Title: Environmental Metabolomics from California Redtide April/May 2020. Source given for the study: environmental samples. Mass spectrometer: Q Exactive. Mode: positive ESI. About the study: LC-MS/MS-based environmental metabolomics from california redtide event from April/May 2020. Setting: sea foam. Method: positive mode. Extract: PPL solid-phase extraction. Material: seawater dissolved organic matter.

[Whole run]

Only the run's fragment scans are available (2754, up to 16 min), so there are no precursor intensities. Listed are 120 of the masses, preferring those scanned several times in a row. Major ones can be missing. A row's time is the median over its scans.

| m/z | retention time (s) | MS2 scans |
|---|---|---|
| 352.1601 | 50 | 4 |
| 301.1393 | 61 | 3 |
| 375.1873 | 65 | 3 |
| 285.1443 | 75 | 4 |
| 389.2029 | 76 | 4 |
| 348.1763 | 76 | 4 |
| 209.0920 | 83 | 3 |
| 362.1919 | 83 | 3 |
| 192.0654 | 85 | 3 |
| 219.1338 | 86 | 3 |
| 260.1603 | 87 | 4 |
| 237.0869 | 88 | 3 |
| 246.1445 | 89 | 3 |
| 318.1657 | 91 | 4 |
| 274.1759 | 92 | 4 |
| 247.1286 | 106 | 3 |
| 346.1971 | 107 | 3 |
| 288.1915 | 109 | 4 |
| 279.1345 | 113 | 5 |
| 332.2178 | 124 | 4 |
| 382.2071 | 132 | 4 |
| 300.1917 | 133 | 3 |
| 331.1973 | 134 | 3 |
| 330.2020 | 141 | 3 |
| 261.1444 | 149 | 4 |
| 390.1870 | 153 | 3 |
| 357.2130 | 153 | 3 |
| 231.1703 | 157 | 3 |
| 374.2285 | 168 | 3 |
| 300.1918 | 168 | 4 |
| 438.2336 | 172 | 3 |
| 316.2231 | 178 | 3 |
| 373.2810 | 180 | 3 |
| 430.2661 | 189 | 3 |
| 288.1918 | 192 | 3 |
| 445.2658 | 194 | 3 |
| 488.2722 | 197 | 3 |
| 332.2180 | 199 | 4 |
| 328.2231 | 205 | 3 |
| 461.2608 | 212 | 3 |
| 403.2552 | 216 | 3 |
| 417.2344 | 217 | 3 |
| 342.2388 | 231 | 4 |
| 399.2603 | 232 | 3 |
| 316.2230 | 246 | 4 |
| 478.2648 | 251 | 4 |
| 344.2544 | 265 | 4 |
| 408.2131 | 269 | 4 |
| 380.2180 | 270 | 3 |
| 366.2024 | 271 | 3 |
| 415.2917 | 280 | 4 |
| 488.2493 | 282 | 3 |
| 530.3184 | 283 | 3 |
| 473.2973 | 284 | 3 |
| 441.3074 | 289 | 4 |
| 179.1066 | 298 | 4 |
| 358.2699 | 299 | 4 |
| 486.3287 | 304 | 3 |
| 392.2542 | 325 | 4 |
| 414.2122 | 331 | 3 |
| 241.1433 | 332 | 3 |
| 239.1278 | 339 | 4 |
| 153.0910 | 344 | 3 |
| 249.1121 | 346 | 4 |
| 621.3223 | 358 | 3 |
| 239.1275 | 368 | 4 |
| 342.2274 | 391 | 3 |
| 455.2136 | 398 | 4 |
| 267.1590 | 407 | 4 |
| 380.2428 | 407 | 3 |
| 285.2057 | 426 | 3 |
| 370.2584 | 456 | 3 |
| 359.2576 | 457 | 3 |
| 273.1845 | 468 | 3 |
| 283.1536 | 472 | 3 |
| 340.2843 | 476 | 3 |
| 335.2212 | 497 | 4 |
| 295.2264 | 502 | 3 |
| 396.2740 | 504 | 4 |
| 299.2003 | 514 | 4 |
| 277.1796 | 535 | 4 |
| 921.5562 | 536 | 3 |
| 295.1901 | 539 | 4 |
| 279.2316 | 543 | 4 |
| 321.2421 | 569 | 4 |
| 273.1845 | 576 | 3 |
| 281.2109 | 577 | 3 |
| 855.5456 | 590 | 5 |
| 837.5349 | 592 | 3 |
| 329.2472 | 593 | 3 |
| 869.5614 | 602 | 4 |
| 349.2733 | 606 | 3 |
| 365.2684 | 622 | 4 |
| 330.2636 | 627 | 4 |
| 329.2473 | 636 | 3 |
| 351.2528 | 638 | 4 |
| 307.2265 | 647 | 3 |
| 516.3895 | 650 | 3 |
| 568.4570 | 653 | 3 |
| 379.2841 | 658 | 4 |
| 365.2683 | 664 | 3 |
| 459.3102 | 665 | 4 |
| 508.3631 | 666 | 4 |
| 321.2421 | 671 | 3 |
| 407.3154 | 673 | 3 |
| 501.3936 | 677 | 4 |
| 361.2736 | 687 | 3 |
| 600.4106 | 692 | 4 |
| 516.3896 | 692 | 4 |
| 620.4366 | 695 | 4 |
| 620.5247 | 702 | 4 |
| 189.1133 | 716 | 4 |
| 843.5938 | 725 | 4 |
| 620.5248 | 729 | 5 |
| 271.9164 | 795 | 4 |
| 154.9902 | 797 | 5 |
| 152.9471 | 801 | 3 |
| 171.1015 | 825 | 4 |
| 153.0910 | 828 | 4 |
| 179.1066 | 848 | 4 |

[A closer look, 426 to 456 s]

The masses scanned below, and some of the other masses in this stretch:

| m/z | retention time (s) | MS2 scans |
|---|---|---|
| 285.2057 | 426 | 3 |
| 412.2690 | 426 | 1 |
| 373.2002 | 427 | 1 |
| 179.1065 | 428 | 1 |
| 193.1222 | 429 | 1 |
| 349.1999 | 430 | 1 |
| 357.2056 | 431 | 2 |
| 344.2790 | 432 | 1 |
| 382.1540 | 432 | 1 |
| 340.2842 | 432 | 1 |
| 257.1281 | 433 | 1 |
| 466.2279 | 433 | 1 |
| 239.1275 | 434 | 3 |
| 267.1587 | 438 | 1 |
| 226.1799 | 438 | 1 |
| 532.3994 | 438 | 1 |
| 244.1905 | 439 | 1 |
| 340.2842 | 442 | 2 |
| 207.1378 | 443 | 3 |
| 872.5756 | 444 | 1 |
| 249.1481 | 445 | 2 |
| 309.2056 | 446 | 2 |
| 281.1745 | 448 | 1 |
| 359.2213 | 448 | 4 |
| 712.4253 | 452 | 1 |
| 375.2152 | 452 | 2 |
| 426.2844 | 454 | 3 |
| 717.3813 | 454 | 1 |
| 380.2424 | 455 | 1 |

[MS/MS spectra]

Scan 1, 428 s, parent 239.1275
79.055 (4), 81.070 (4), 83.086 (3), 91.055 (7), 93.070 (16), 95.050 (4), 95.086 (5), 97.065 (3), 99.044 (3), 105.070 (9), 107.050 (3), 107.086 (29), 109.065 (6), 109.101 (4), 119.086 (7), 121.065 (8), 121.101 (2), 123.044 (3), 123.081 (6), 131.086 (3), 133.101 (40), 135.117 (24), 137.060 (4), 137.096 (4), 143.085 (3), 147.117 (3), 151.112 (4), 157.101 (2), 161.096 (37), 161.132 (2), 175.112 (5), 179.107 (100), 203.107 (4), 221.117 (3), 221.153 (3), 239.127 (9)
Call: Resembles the [M+H]+ spectrum of Loliolide (CC1(C)CC(O)CC2(C)OC(=O)C=C12, m/z 197.1172); the precursor differs by +C2H2O. Formula C13H18O4, [M+H]+. Suggests an acetyl group added. Treat the relationship as a lead only.
Fragment ions:
79.055: C6H7+
81.070: C6H9+
91.055: C7H7+
93.070: C7H9+
95.050: C6H7O+
95.086: C7H11+
99.044: C5H7O2+
105.070: C8H9+
107.086: C8H11+
109.065: C7H9O+
109.101: C8H13+
119.086: C9H11+
121.065: C8H9O+
123.044: C7H7O2+
135.117: C10H15+
137.060: C8H9O2+
137.096: C9H13O+
143.085: C11H11+
151.112: C10H15O+
161.096: C11H13O+
175.112: C12H15O+
179.107: C11H15O2+
203.107: C13H15O2+
221.117: C13H17O3+
239.127: C13H19O4+ precursor

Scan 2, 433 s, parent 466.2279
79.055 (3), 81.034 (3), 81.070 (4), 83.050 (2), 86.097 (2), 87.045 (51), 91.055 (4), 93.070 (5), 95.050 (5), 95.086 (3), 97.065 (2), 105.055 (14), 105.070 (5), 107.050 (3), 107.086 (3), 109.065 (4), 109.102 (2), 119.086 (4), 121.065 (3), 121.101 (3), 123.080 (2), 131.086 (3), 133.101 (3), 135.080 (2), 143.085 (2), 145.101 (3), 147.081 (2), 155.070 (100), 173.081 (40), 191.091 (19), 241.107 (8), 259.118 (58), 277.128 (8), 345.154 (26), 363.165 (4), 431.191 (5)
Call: Likely CC(O)CC(=O)OC(C)CC(=O)OC(C)CC(=O)OC(C)CC(=O)OC(C)CC(=O)O (C20H32O11, [M+NH4]+). Likely class: Carboxylic acids and derivatives.
Fragment ions:
81.070: C6H9+
87.045: C4H7O2+
93.070: C7H9+
95.050: C6H7O+
105.055: C4H9O3+
105.070: C8H9+
155.070: C8H11O3+
173.081: C8H13O4+
191.091: C8H15O5+
241.107: C12H17O5+
259.118: C12H19O6+
277.128: C12H21O7+
345.154: C16H25O8+
363.165: C16H27O9+
431.191: C20H31O10+
Structure candidates for C20H32O11 [M+NH4]+, most likely first:
CC(O)CC(=O)OC(C)CC(=O)OC(C)CC(=O)OC(C)CC(=O)OC(C)CC(=O)O 0.72
something else 0.28

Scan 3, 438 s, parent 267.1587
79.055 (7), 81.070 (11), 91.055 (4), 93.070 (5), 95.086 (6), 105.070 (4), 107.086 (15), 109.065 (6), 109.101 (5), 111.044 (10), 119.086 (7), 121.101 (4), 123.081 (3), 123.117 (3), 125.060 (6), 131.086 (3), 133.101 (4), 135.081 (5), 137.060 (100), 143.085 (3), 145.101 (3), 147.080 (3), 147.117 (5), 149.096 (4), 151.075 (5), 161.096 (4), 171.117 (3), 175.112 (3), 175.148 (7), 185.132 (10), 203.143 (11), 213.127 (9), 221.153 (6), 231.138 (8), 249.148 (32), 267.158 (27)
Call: Composition C15H23O4+; not identified further.
Fragment ions:
79.055: C6H7+
81.070: C6H9+
93.070: C7H9+
95.086: C7H11+
105.070: C8H9+
107.086: C8H11+
109.065: C7H9O+
109.101: C8H13+
111.044: C6H7O2+
119.086: C9H11+
125.060: C7H9O2+
135.081: C9H11O+
137.060: C8H9O2+
147.117: C11H15+
149.096: C10H13O+
151.075: C9H11O2+
161.096: C11H13O+
175.148: C13H19+
185.132: C14H17+
203.143: C14H19O+
213.127: C15H17O+
221.153: C14H21O2+
231.138: C15H19O2+
249.148: C15H21O3+
267.158: C15H23O4+ precursor

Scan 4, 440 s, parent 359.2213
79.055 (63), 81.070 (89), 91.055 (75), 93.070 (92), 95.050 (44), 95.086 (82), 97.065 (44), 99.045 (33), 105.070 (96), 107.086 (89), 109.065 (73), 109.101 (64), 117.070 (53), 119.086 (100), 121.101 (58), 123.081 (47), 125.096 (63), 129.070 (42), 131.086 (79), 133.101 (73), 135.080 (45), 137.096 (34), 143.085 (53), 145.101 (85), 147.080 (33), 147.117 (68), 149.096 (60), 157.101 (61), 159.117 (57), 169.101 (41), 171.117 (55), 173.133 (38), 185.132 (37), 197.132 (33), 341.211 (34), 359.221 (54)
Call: C22H31O4+; most likely C22H30O4 as [M+H]+. No structure assigned.
Fragment ions:
79.055: C6H7+
81.070: C6H9+
91.055: C7H7+
93.070: C7H9+
95.050: C6H7O+
95.086: C7H11+
97.065: C6H9O+
99.045: C5H7O2+
105.070: C8H9+
107.086: C8H11+
109.065: C7H9O+
109.101: C8H13+
117.070: C9H9+
119.086: C9H11+
125.096: C8H13O+
129.070: C10H9+
135.080: C9H11O+
137.096: C9H13O+
143.085: C11H11+
147.080: C10H11O+
147.117: C11H15+
149.096: C10H13O+
157.101: C12H13+
159.117: C12H15+
169.101: C13H13+
171.117: C13H15+
173.133: C13H17+
185.132: C14H17+
197.132: C15H17+
341.211: C22H29O3+
359.221: C22H31O4+ precursor
Structure candidates for C22H30O4 [M+H]+, most likely first:
Canrenoic acid, CC12CCC(=O)C=C1C=CC1C2CCC2(C)C1CCC2(O)CCC(=O)O 0.24
13-epi-13-J4-NeuroP, CCC1C(=O)C=CC1C=CC(O)CC=CCC=CCC=CCCC(=O)O 0.04
something else 0.72

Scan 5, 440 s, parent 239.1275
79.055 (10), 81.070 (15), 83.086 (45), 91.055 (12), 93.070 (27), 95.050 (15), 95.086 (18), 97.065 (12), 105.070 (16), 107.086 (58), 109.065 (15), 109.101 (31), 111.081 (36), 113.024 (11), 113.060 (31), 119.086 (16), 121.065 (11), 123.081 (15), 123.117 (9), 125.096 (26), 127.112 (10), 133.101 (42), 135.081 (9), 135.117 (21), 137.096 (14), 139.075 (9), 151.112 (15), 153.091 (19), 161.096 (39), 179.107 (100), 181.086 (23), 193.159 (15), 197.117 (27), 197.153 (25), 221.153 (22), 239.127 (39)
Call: Composition C13H19O4+; not identified further.
Fragment ions:
79.055: C6H7+
81.070: C6H9+
83.086: C6H11+
91.055: C7H7+
93.070: C7H9+
95.050: C6H7O+
95.086: C7H11+
97.065: C6H9O+
105.070: C8H9+
107.086: C8H11+
109.065: C7H9O+
109.101: C8H13+
111.081: C7H11O+
113.024: C5H5O3+
113.060: C6H9O2+
119.086: C9H11+
121.065: C8H9O+
123.117: C9H15+
125.096: C8H13O+
127.112: C8H15O+
135.081: C9H11O+
135.117: C10H15+
137.096: C9H13O+
139.075: C8H11O2+
151.112: C10H15O+
153.091: C9H13O2+
161.096: C11H13O+
179.107: C11H15O2+
181.086: C10H13O3+
197.117: C11H17O3+
239.127: C13H19O4+ precursor

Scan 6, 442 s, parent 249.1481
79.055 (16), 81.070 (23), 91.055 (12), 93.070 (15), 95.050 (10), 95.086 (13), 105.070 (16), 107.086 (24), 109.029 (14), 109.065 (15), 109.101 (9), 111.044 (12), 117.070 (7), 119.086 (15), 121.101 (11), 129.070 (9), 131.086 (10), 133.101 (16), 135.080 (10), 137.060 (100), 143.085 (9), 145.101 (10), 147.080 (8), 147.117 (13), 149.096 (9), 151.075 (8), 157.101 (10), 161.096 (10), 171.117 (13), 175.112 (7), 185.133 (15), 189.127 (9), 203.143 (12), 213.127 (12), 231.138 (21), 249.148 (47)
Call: Composition C15H21O3+; not identified further.
Fragment ions:
79.055: C6H7+
81.070: C6H9+
91.055: C7H7+
93.070: C7H9+
95.050: C6H7O+
95.086: C7H11+
105.070: C8H9+
107.086: C8H11+
109.029: C6H5O2+
109.065: C7H9O+
109.101: C8H13+
111.044: C6H7O2+
117.070: C9H9+
119.086: C9H11+
129.070: C10H9+
135.080: C9H11O+
137.060: C8H9O2+
143.085: C11H11+
147.080: C10H11O+
147.117: C11H15+
149.096: C10H13O+
151.075: C9H11O2+
157.101: C12H13+
161.096: C11H13O+
171.117: C13H15+
175.112: C12H15O+
185.133: C14H17+
189.127: C13H17O+
203.143: C14H19O+
213.127: C15H17O+
231.138: C15H19O2+
249.148: C15H21O3+ precursor

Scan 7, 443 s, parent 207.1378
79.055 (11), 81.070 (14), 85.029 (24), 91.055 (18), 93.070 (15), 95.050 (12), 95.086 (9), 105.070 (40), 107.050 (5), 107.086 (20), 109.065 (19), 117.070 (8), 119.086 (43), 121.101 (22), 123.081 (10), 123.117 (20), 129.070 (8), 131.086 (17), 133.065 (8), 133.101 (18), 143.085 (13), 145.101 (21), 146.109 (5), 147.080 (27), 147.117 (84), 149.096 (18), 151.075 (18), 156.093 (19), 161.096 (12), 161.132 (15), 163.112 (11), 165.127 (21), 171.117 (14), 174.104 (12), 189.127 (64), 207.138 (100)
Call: C13H19O2+; most likely C13H18O2 as [M+H]+. No structure assigned.
Fragment ions:
79.055: C6H7+
81.070: C6H9+
85.029: C4H5O2+
91.055: C7H7+
93.070: C7H9+
95.050: C6H7O+
95.086: C7H11+
105.070: C8H9+
107.050: C7H7O+
107.086: C8H11+
109.065: C7H9O+
117.070: C9H9+
119.086: C9H11+
123.117: C9H15+
129.070: C10H9+
133.065: C9H9O+
143.085: C11H11+
147.080: C10H11O+
147.117: C11H15+
149.096: C10H13O+
151.075: C9H11O2+
156.093: C12H12+•
161.096: C11H13O+
161.132: C12H17+
163.112: C11H15O+
165.127: C11H17O+
171.117: C13H15+
174.104: C12H14O+•
189.127: C13H17O+
207.138: C13H19O2+ precursor

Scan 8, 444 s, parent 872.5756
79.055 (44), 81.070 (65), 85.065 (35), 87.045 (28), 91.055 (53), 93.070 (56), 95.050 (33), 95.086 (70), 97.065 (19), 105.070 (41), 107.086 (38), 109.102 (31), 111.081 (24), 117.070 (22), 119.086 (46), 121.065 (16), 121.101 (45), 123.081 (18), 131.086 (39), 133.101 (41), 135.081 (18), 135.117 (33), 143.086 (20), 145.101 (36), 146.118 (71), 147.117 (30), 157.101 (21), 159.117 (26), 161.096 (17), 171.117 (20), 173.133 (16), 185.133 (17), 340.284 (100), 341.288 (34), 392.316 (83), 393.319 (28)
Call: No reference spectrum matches. Formula: undetermined. By mass alone: 173.133 C13H17+, 171.117 C13H15+, 159.117 C12H15+, 147.117 C11H15+, 146.118 C7H16NO2+, 143.086 C11H11+, 135.117 C10H15+, 135.081 C9H11O+, 121.065 C8H9O+, 119.086 C9H11+, 117.070 C9H9+, 111.081 C7H11O+, 109.102 C8H13+, 107.086 C8H11+, 105.070 C8H9+, 97.065 C6H9O+, 95.086 C7H11+, 95.050 C6H7O+, 93.070 C7H9+, 91.055 C7H7+, 85.065 C5H9O+, 81.070 C6H9+.

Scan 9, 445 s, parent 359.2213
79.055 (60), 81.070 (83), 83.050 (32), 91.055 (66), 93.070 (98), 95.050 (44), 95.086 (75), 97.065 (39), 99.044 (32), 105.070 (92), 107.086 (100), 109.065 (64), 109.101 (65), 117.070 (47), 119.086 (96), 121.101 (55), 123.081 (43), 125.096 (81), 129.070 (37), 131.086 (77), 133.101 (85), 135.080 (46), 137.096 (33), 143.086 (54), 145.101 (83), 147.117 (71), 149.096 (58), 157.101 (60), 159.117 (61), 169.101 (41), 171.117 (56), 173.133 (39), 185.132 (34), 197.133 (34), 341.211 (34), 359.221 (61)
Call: C22H31O4+; most likely C22H30O4 as [M+H]+. No structure assigned.
Fragment ions:
79.055: C6H7+
81.070: C6H9+
83.050: C5H7O+
91.055: C7H7+
93.070: C7H9+
95.050: C6H7O+
95.086: C7H11+
97.065: C6H9O+
99.044: C5H7O2+
105.070: C8H9+
107.086: C8H11+
109.065: C7H9O+
109.101: C8H13+
117.070: C9H9+
119.086: C9H11+
125.096: C8H13O+
129.070: C10H9+
135.080: C9H11O+
137.096: C9H13O+
143.086: C11H11+
147.117: C11H15+
149.096: C10H13O+
157.101: C12H13+
159.117: C12H15+
169.101: C13H13+
171.117: C13H15+
173.133: C13H17+
185.132: C14H17+
197.133: C15H17+
341.211: C22H29O3+
359.221: C22H31O4+ precursor
Structure candidates for C22H30O4 [M+H]+, most likely first:
Canrenoic acid, CC12CCC(=O)C=C1C=CC1C2CCC2(C)C1CCC2(O)CCC(=O)O 0.23
13-epi-13-J4-NeuroP, CCC1C(=O)C=CC1C=CC(O)CC=CCC=CCC=CCCC(=O)O 0.04
something else 0.73

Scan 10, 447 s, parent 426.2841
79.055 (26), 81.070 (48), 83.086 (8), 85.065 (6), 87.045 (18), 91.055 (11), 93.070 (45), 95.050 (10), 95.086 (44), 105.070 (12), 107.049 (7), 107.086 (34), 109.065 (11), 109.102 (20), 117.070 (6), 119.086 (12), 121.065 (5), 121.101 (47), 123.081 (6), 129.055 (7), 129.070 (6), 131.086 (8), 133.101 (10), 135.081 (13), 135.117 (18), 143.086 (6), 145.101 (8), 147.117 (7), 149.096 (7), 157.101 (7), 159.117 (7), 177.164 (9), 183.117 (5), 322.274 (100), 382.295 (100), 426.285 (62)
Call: Ion formula probably C23H40NO6+.
Fragment ions:
79.055: C6H7+
81.070: C6H9+
83.086: C6H11+
85.065: C5H9O+
87.045: C4H7O2+
91.055: C7H7+
93.070: C7H9+
95.050: C6H7O+
95.086: C7H11+
105.070: C8H9+
107.049: C7H7O+
107.086: C8H11+
109.065: C7H9O+
109.102: C8H13+
117.070: C9H9+
119.086: C9H11+
121.065: C8H9O+
129.055: C6H9O3+
129.070: C10H9+
135.081: C9H11O+
135.117: C10H15+
143.086: C11H11+
147.117: C11H15+
149.096: C10H13O+
157.101: C12H13+
159.117: C12H15+
177.164: C13H21+
183.117: C14H15+
322.274: C20H36NO2+
382.295: C22H40NO4+
426.285: C23H40NO6+ precursor

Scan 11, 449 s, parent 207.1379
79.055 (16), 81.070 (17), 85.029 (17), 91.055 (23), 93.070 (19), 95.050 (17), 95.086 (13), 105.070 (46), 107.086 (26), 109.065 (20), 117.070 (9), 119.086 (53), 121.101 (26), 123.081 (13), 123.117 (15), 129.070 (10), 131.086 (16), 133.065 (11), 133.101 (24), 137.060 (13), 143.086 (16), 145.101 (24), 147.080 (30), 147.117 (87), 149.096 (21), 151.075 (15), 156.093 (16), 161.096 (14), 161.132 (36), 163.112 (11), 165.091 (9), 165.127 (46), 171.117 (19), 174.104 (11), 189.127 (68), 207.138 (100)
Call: C13H19O2+; most likely C13H18O2 as [M+H]+. No structure assigned.
Fragment ions:
79.055: C6H7+
81.070: C6H9+
85.029: C4H5O2+
91.055: C7H7+
93.070: C7H9+
95.050: C6H7O+
95.086: C7H11+
105.070: C8H9+
107.086: C8H11+
109.065: C7H9O+
117.070: C9H9+
119.086: C9H11+
123.117: C9H15+
129.070: C10H9+
133.065: C9H9O+
137.060: C8H9O2+
143.086: C11H11+
147.080: C10H11O+
147.117: C11H15+
149.096: C10H13O+
151.075: C9H11O2+
156.093: C12H12+•
161.096: C11H13O+
161.132: C12H17+
163.112: C11H15O+
165.091: C10H13O2+
165.127: C11H17O+
171.117: C13H15+
174.104: C12H14O+•
189.127: C13H17O+
207.138: C13H19O2+ precursor

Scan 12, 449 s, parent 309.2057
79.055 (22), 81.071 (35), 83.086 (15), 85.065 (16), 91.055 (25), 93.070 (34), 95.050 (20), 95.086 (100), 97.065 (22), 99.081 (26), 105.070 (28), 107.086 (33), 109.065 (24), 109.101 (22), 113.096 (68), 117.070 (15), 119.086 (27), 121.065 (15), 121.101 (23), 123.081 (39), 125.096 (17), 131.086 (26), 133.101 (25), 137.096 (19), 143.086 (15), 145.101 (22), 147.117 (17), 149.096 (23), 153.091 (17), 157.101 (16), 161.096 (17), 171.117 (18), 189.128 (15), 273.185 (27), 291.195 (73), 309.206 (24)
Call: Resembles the [M+H-2H2O]+ spectrum of FA 18:2;O3 (m/z 293.2111); the precursor differs by +O. Ion formula C18H29O4+. Treat the relationship as a lead only.
Fragment ions:
79.055: C6H7+
81.071: C6H9+
83.086: C6H11+
85.065: C5H9O+
91.055: C7H7+
93.070: C7H9+
95.050: C6H7O+
95.086: C7H11+
97.065: C6H9O+
99.081: C6H11O+
105.070: C8H9+
107.086: C8H11+
109.065: C7H9O+
109.101: C8H13+
113.096: C7H13O+
117.070: C9H9+
119.086: C9H11+
121.065: C8H9O+
125.096: C8H13O+
137.096: C9H13O+
147.117: C11H15+
149.096: C10H13O+
153.091: C9H13O2+
161.096: C11H13O+
189.128: C13H17O+
273.185: C18H25O2+
291.195: C18H27O3+
309.206: C18H29O4+ precursor

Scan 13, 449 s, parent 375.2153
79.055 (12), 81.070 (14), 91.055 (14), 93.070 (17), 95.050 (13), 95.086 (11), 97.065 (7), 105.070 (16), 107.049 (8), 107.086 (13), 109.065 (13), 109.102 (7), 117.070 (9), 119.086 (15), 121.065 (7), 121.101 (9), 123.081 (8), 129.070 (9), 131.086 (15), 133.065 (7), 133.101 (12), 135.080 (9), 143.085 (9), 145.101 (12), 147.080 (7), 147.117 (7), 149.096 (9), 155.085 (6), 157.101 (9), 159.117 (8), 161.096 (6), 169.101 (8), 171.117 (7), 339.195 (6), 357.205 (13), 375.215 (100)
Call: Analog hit: Bufarenogin | CC12CCC(O)CC1CCC1C2C(=O)C(O)C2(C)C(c3ccc(=O)oc3)CCC12O | [M+H]+ | delta -42.0106 | -C2H2O. So [M+H]+ of C22H30O5. The formula is firmer than the structure.
Fragment ions:
79.055: C6H7+
81.070: C6H9+
91.055: C7H7+
93.070: C7H9+
95.050: C6H7O+
95.086: C7H11+
105.070: C8H9+
107.049: C7H7O+
107.086: C8H11+
109.065: C7H9O+
109.102: C8H13+
117.070: C9H9+
119.086: C9H11+
121.065: C8H9O+
129.070: C10H9+
133.065: C9H9O+
135.080: C9H11O+
143.085: C11H11+
147.080: C10H11O+
147.117: C11H15+
149.096: C10H13O+
155.085: C12H11+
157.101: C12H13+
159.117: C12H15+
161.096: C11H13O+
169.101: C13H13+
171.117: C13H15+
375.215: C22H31O5+ precursor

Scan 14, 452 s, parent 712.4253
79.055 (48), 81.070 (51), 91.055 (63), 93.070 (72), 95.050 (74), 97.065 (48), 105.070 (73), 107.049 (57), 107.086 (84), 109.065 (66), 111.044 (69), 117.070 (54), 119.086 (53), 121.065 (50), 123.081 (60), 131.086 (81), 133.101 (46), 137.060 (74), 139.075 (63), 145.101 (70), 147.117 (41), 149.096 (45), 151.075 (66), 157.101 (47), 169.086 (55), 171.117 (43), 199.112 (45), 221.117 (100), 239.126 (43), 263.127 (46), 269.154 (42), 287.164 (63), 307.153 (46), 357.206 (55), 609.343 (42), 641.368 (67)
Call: C37H62NO12+; most likely C37H58O12 as [M+NH4]+. No structure assigned.
Fragment ions:
79.055: C6H7+
81.070: C6H9+
91.055: C7H7+
93.070: C7H9+
95.050: C6H7O+
97.065: C6H9O+
105.070: C8H9+
107.049: C7H7O+
107.086: C8H11+
109.065: C7H9O+
111.044: C6H7O2+
117.070: C9H9+
119.086: C9H11+
121.065: C8H9O+
137.060: C8H9O2+
139.075: C8H11O2+
147.117: C11H15+
149.096: C10H13O+
151.075: C9H11O2+
157.101: C12H13+
169.086: C9H13O3+
171.117: C13H15+
199.112: C14H15O+
221.117: C13H17O3+
269.154: C18H21O2+
287.164: C18H23O3+
357.206: C22H29O4+
609.343: C36H49O8+
641.368: C37H53O9+

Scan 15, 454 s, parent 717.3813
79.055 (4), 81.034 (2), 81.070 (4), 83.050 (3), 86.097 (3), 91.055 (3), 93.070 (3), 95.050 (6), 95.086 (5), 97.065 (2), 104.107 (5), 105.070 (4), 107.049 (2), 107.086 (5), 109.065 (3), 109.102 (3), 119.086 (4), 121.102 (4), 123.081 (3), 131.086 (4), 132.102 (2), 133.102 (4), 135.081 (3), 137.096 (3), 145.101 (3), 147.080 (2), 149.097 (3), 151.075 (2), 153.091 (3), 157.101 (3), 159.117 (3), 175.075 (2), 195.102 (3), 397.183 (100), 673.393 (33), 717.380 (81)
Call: Comes out with scan 14, and the two masses fit one molecule, C37H58O12, as [M+NH4]+ there and [M+Na]+ here. So this ion is probably C37H58NaO12+.
Fragment ions:
95.050: C6H7O+
95.086: C7H11+
105.070: C8H9+
107.086: C8H11+
119.086: C9H11+
397.183: C18H30NaO8+
673.393: C36H58NaO10+
717.380: C37H58NaO12+ precursor

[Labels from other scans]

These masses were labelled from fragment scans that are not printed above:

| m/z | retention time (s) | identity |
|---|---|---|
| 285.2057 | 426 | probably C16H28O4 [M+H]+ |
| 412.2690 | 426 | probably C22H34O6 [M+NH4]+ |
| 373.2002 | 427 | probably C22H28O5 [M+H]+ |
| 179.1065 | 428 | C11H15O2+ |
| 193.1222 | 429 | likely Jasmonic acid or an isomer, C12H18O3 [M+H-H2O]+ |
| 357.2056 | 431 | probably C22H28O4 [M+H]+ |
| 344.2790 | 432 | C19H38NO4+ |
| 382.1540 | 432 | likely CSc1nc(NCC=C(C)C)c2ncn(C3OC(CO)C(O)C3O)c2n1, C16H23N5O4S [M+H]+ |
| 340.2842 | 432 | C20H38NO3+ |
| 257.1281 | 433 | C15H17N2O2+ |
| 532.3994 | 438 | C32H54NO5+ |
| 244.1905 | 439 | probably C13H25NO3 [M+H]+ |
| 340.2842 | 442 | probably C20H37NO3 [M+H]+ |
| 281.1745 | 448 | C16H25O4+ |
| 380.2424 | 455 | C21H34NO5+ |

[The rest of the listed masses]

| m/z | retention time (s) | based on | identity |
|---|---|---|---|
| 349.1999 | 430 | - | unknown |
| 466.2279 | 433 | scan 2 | likely CC(O)CC(=O)OC(C)CC(=O)OC(C)CC(=O)OC(C)CC(=O)OC(C)CC(=O)O, C20H32O11 [M+NH4]+ |
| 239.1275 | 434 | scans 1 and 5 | probably C13H18O4 [M+H]+ |
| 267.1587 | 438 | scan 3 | C15H23O4+ |
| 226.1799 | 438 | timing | probably [M+H-H2O]+ of the molecule that gives 244.1905 (C13H25NO3) |
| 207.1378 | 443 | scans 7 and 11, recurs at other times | probably C13H18O2 [M+H]+ (perhaps background, or a peak's tail) |
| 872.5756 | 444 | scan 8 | unknown |
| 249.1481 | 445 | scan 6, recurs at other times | C15H21O3+ (perhaps background, or a peak's tail) |
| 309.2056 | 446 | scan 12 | C18H29O4+ |
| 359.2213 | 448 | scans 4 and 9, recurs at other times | probably C22H30O4 [M+H]+ (perhaps background, or a peak's tail) |
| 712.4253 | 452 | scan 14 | probably C37H58O12 [M+NH4]+ |
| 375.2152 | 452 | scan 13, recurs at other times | probably C22H30O5 [M+H]+ (perhaps background, or a peak's tail) |
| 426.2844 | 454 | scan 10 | tentatively C23H40NO6+ |
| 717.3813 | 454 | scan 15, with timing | probably [M+Na]+ of the molecule that gives 712.4253 (C37H58O12) |

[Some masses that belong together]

- At 439 s, 2 masses probably come from one molecule, C13H25NO3: 244.1905 [M+H]+ and 226.1799 [M+H-H2O]+.
- At 452 s, 2 masses probably come from one molecule, C37H58O12: 712.4253 [M+NH4]+ and 717.3813 [M+Na]+.